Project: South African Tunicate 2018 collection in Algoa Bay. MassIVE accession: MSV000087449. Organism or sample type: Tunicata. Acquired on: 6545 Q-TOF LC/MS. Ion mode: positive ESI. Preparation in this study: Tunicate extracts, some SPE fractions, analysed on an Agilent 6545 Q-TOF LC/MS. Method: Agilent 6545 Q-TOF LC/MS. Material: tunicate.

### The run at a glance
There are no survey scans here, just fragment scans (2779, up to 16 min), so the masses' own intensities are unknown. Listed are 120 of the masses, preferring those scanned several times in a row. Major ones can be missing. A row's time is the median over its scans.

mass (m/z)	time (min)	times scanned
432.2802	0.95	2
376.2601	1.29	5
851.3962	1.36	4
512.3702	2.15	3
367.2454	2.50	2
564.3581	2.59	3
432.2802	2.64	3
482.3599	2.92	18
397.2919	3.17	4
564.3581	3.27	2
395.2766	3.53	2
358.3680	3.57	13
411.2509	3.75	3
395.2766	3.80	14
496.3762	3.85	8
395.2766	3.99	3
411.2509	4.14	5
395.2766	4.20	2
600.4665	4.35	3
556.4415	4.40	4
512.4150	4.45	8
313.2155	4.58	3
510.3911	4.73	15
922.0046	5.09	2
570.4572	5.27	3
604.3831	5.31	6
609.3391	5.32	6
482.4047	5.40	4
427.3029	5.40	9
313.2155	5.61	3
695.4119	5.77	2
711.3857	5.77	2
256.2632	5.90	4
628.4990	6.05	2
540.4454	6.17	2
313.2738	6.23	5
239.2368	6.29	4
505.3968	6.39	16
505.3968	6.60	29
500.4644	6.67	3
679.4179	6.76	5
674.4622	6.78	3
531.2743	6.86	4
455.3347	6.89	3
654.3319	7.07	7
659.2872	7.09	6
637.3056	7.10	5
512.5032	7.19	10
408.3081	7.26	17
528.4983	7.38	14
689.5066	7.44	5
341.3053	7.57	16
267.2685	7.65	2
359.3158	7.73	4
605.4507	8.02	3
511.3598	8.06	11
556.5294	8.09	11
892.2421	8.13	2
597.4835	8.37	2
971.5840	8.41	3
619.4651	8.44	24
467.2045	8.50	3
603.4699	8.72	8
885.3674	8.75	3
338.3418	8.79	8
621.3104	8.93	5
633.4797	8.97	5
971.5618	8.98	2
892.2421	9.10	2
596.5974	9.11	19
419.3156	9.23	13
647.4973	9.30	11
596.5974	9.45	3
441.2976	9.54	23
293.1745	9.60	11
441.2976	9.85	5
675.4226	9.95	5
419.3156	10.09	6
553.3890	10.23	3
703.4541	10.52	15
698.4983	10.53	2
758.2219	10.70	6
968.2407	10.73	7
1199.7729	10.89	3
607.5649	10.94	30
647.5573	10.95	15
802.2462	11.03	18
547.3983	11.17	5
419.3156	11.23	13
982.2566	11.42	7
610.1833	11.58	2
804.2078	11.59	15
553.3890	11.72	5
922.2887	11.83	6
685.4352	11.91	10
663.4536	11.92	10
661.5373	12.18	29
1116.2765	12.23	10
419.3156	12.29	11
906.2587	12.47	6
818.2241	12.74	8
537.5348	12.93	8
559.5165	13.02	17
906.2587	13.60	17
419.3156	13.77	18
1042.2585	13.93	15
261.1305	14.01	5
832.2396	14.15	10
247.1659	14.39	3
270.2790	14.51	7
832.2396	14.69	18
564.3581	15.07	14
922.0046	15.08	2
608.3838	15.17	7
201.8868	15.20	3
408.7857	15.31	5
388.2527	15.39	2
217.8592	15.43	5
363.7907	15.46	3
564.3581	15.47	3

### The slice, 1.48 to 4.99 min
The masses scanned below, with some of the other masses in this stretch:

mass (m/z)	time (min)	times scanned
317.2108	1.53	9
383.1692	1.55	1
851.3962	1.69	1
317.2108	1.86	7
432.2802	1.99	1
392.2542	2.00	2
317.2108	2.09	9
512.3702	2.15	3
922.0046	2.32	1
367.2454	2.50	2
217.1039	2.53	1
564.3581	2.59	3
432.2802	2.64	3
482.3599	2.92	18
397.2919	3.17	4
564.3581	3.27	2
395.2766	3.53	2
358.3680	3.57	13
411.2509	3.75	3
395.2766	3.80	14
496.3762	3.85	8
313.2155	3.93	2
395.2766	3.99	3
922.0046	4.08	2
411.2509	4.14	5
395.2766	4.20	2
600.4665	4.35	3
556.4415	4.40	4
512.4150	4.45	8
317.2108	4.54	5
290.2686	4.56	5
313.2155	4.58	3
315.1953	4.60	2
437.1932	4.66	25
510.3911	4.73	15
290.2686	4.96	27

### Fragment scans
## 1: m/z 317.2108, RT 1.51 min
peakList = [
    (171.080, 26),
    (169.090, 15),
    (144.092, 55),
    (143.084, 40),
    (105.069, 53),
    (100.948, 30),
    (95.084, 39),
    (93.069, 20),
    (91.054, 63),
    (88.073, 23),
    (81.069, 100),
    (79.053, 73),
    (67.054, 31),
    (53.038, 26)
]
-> Composition C20H29O3+; not identified further.
Ranked candidates for C20H32O5 [M+H-2H2O]+:
PGI2, CCCCCC(O)C=CC1C(O)CC2OC(=CCCCC(=O)O)CC21 7%
Prostaglandin H2, CCCCCC(O)C=CC1C2CC(OO2)C1CC=CCCCC(=O)O 5%
not listed 88%
Peak assignments:
53.038: C4H5+
67.054: C5H7+
79.053: C6H7+
81.069: C6H9+
91.054: C7H7+
105.069: C8H9+
171.080: C12H11O+

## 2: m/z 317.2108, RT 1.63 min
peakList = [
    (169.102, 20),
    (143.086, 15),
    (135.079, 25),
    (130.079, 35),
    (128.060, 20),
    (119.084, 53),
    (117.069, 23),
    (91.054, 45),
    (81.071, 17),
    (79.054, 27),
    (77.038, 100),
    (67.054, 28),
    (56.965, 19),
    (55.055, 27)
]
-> Composition C20H29O3+; not identified further.
Ranked candidates:
PGI2, CCCCCC(O)C=CC1C(O)CC2OC(=CCCCC(=O)O)CC21 as [M+H-2H2O]+ 16%
15-deoxy-PGJ2, CCCCCC=CC=C1C(=O)C=CC1CC=CCCCC(=O)O as [M+H]+ 6%
PGD2 (LMFA03010004), CCCCCC(O)C=CC1C(=O)CC(O)C1CC=CCCCC(=O)O as [M+H-2H2O]+ 5%
CCCC=CCCCC1C=CC(=CC=CCCCC(=O)O)C1=O as [M+H]+ 4%
not listed 69%
Peak assignments:
55.055: C4H7+
67.054: C5H7+
77.038: C6H5+
79.054: C6H7+
91.054: C7H7+
117.069: C9H9+
119.084: C9H11+
135.079: C9H11O+
143.086: C11H11+
169.102: C13H13+

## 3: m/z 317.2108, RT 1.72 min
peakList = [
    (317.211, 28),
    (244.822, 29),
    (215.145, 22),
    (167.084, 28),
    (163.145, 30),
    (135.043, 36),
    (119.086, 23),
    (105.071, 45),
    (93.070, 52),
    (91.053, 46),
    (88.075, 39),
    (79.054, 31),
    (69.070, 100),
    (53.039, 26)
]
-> Composition C20H29O3+; not identified further.
Peak assignments:
53.039: C4H5+
69.070: C5H9+
79.054: C6H7+
91.053: C7H7+
93.070: C7H9+
119.086: C9H11+
135.043: C8H7O2+
317.211: C20H29O3+ precursor

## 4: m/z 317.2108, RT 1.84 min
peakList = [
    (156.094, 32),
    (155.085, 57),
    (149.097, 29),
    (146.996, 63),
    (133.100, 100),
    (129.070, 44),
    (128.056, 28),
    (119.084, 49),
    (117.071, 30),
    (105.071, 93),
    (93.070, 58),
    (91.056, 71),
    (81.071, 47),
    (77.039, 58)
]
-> Composition C20H29O3+; not identified further.
Ranked candidates for C20H32O5 [M+H-2H2O]+:
PGI2, CCCCCC(O)C=CC1C(O)CC2OC(=CCCCC(=O)O)CC21 9%
Prostaglandin H2, CCCCCC(O)C=CC1C2CC(OO2)C1CC=CCCCC(=O)O 3%
not listed 88%
Peak assignments:
77.039: C6H5+
93.070: C7H9+
129.070: C10H9+
133.100: C10H13+
149.097: C10H13O+
155.085: C12H11+
156.094: C12H12+•

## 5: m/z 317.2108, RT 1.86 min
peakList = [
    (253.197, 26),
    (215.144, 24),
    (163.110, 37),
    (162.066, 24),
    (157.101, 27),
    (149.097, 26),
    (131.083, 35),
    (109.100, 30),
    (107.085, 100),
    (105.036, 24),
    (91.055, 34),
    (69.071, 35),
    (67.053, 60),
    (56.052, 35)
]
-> Composition C20H29O3+; not identified further.
Ranked candidates:
PGI2, CCCCCC(O)C=CC1C(O)CC2OC(=CCCCC(=O)O)CC21 as [M+H-2H2O]+ 6%
PGD2 (LMFA03010004), CCCCCC(O)C=CC1C(=O)CC(O)C1CC=CCCCC(=O)O as [M+H-2H2O]+ 3%
Majusanic acid E, CC(CO)c1ccc2c(c1)CCC1C(C)(C(=O)O)CCCC21C as [M+H]+ 3%
not listed 88%
Peak assignments:
67.053: C5H7+
91.055: C7H7+
107.085: C8H11+
149.097: C10H13O+
157.101: C12H13+

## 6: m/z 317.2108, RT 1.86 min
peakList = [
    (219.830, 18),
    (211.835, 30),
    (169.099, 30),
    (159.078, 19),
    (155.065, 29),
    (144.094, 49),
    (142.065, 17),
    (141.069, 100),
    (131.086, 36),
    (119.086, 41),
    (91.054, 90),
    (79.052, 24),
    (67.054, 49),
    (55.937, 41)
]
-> Composition C20H29O3+; not identified further. Class: Fatty Acyls.
Ranked candidates:
PGI2, CCCCCC(O)C=CC1C(O)CC2OC(=CCCCC(=O)O)CC21 as [M+H-2H2O]+ 10%
15-deoxy-PGJ2, CCCCCC=CC=C1C(=O)C=CC1CC=CCCCC(=O)O as [M+H]+ 4%
not listed 86%
Peak assignments:
67.054: C5H7+
91.054: C7H7+
119.086: C9H11+
131.086: C10H11+
141.069: C11H9+
144.094: C11H12+•

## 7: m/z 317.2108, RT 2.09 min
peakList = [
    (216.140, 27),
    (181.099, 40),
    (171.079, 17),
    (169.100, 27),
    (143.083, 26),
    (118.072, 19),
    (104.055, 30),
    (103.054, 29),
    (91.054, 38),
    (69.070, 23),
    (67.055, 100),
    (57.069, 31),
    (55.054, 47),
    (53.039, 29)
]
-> Composition C20H29O3+; not identified further.
Ranked candidates for C20H32O5 [M+H-2H2O]+:
PGI2, CCCCCC(O)C=CC1C(O)CC2OC(=CCCCC(=O)O)CC21 10%
Prostaglandin H2, CCCCCC(O)C=CC1C2CC(OO2)C1CC=CCCCC(=O)O 5%
not listed 85%
Peak assignments:
53.039: C4H5+
55.054: C4H7+
57.069: C4H9+
67.055: C5H7+
69.070: C5H9+
91.054: C7H7+
103.054: C8H7+
171.079: C12H11O+

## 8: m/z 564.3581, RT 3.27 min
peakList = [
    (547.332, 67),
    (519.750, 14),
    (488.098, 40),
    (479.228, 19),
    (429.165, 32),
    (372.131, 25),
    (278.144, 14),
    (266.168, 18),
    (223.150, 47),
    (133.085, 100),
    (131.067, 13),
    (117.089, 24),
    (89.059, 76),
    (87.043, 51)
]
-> Composition C24H54NO13+; not identified further.

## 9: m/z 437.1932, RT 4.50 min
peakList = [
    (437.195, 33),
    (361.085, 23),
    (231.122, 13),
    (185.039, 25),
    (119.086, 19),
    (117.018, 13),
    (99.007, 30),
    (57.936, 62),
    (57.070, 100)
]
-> Ion formula probably C24H30NaO6+. A better scan would help confirm this.
Ranked candidates for C24H30O6 [M+Na]+:
Eplerenone, COC(=O)C1CC2=CC(=O)CCC2(C)C23OC2CC2(C)C(CCC24CCC(=O)O4)C13 28%
not listed 72%
Peak assignments:
57.070: C4H9+
99.007: C4H3O3+
117.018: C4H5O4+
119.086: C9H11+
231.122: C11H19O5+
437.195: C24H30NaO6+ precursor

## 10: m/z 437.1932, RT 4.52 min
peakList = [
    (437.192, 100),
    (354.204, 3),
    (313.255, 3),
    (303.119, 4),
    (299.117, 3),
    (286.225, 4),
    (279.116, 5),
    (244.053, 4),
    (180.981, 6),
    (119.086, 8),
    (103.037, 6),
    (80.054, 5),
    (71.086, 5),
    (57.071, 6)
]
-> Ion formula probably C24H30NaO6+. A better scan would help confirm this.

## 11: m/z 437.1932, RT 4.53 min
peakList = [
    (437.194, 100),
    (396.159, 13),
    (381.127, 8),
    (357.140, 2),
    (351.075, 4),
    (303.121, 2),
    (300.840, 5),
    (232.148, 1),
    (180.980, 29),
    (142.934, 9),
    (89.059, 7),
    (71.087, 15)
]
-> Ion formula probably C24H30NaO6+. A better scan would help confirm this.

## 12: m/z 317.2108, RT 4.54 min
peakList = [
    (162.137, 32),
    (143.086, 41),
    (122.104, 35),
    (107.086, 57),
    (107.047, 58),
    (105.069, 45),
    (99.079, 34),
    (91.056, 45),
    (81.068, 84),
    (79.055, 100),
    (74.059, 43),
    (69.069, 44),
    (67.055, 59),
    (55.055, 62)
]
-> Composition C20H29O3+; not identified further.

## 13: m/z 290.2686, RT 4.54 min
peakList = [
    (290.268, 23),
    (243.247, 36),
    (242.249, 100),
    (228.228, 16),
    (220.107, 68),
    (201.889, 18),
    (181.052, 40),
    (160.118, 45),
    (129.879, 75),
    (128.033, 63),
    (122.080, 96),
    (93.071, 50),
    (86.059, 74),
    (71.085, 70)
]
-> Ion formula probably C16H36NO3+. A better scan would help confirm this.

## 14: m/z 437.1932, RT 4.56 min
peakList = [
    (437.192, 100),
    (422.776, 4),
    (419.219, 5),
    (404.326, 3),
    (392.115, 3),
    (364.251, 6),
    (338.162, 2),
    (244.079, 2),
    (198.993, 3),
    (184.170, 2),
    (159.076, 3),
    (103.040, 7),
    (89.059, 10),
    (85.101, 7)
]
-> Ion formula probably C24H30NaO6+. A better scan would help confirm this.

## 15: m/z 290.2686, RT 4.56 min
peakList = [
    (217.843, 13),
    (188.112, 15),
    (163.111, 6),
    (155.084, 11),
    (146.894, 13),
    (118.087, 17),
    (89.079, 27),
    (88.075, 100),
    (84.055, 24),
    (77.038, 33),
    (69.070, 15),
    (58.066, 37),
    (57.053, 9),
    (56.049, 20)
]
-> Composition C16H36NO3+; not identified further.
Peak assignments:
56.049: C3H6N+
58.066: C3H8N+
69.070: C5H9+
77.038: C6H5+
88.075: C4H10NO+
118.087: C5H12NO2+

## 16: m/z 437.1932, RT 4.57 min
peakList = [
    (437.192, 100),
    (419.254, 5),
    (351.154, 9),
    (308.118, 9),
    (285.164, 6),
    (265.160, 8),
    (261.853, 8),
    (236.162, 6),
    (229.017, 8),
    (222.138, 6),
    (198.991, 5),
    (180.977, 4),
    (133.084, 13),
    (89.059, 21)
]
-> Ion formula probably C24H30NaO6+. A better scan would help confirm this.

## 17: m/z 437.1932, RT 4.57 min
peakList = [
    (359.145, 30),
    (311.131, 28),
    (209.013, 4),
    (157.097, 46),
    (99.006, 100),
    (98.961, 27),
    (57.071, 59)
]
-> Composition C24H30NaO6+; not identified further. A better scan would help confirm this.

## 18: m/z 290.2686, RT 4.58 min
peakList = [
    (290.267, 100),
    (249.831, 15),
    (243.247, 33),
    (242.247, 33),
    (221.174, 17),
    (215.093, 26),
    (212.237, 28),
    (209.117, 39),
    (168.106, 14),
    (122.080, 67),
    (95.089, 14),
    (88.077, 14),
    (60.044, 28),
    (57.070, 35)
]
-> Ion formula probably C16H36NO3+. A better scan would help confirm this.

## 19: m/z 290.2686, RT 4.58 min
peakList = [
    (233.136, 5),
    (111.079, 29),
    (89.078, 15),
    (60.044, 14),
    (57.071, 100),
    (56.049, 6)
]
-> Composition C16H36NO3+; not identified further. A better scan would help confirm this.

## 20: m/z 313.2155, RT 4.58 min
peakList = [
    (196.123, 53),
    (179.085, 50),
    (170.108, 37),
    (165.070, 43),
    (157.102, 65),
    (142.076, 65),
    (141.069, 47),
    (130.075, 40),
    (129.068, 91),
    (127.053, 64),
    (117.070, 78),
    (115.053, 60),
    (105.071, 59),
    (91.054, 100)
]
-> Ion formula probably C21H29O2+.

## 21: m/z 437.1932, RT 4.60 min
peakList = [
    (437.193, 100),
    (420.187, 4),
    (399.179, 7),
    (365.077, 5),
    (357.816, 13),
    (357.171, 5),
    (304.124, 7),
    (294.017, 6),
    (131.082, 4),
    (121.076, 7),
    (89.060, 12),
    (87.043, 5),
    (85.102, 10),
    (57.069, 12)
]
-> Composition C24H30NaO6+; not identified further. A better scan would help confirm this.

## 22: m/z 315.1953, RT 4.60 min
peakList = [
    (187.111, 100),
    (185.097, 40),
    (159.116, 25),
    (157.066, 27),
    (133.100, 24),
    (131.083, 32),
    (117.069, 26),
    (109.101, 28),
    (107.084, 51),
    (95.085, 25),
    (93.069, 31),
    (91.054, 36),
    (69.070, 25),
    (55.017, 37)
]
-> Composition C20H27O3+; not identified further.

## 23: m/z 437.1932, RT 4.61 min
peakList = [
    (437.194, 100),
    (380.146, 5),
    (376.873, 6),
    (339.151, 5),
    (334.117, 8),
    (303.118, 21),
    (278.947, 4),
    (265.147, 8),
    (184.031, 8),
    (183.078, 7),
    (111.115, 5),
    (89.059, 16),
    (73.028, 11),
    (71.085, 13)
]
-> Composition C24H30NaO6+; not identified further. A better scan would help confirm this.
Peak assignments:
71.085: C5H11+
73.028: C3H5O2+
183.078: C11H12NaO+
334.117: C19H19NaO4+•
437.194: C24H30NaO6+ precursor

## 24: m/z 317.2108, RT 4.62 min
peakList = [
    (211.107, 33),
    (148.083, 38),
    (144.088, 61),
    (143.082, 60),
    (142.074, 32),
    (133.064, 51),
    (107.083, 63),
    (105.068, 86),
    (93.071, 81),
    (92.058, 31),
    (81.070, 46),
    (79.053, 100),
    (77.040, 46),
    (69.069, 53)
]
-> C20H29O3+; most likely C20H28O3 as [M+H]+. No structure assigned. Some main peaks are unassigned, so the spectrum may be mixed.

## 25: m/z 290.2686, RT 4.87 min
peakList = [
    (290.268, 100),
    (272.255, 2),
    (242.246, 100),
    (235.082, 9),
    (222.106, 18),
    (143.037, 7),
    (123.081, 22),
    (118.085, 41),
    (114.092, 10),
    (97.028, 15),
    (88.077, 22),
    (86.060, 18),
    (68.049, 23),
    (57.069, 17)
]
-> Composition C16H36NO3+; not identified further. A better scan would help confirm this.

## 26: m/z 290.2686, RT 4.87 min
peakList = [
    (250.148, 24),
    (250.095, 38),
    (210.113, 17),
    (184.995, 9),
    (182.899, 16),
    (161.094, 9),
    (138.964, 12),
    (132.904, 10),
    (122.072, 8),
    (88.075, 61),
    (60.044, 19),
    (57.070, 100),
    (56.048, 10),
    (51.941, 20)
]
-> C16H36NO3+; most likely C16H35NO3 as [M+H]+. No structure assigned.
Peak assignments:
57.070: C4H9+
60.044: C2H6NO+
88.075: C4H10NO+

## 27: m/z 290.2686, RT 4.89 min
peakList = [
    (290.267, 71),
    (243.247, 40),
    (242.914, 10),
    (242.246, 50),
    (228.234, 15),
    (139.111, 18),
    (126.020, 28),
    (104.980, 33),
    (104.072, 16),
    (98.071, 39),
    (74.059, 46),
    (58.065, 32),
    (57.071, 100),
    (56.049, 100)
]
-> C16H36NO3+; most likely C16H35NO3 as [M+H]+. No structure assigned.

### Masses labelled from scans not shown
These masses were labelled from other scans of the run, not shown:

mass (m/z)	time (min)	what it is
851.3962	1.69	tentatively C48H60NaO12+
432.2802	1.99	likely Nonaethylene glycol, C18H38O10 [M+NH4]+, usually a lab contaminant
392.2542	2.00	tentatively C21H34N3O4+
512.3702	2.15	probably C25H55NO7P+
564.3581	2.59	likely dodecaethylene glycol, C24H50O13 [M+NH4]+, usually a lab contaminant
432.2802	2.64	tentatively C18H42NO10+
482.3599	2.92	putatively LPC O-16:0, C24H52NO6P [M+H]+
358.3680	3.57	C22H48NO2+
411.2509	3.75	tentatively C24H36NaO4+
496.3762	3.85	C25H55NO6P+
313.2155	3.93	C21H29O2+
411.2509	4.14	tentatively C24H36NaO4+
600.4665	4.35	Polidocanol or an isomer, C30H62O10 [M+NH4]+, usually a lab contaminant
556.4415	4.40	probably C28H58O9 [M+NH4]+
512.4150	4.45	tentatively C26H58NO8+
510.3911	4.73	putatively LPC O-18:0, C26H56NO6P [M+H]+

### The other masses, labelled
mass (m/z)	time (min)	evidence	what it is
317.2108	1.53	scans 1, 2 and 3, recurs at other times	C20H29O3+ (perhaps background, or a peak's tail)
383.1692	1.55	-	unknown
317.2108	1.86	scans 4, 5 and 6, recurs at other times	C20H29O3+ (perhaps background, or a peak's tail)
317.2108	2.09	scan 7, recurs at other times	C20H29O3+ (perhaps background, or a peak's tail)
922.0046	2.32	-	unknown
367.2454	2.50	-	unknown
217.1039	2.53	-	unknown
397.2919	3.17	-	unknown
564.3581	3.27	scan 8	probably C24H54NO13+
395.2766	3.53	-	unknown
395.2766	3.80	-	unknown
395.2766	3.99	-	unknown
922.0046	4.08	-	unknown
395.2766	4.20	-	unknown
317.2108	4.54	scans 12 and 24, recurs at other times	probably C20H28O3 [M+H]+ (the spectrum may be mixed) (perhaps background, or a peak's tail)
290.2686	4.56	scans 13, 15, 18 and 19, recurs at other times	tentatively C16H36NO3+ (perhaps background, or a peak's tail)
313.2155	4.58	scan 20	tentatively C21H29O2+
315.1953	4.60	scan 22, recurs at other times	probably C20H27O3+ (perhaps background, or a peak's tail)
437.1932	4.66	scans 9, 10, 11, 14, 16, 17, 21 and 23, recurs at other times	tentatively C24H30NaO6+ (perhaps background, or a peak's tail)
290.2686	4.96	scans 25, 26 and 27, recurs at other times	probably C16H35NO3 [M+H]+ (perhaps background, or a peak's tail)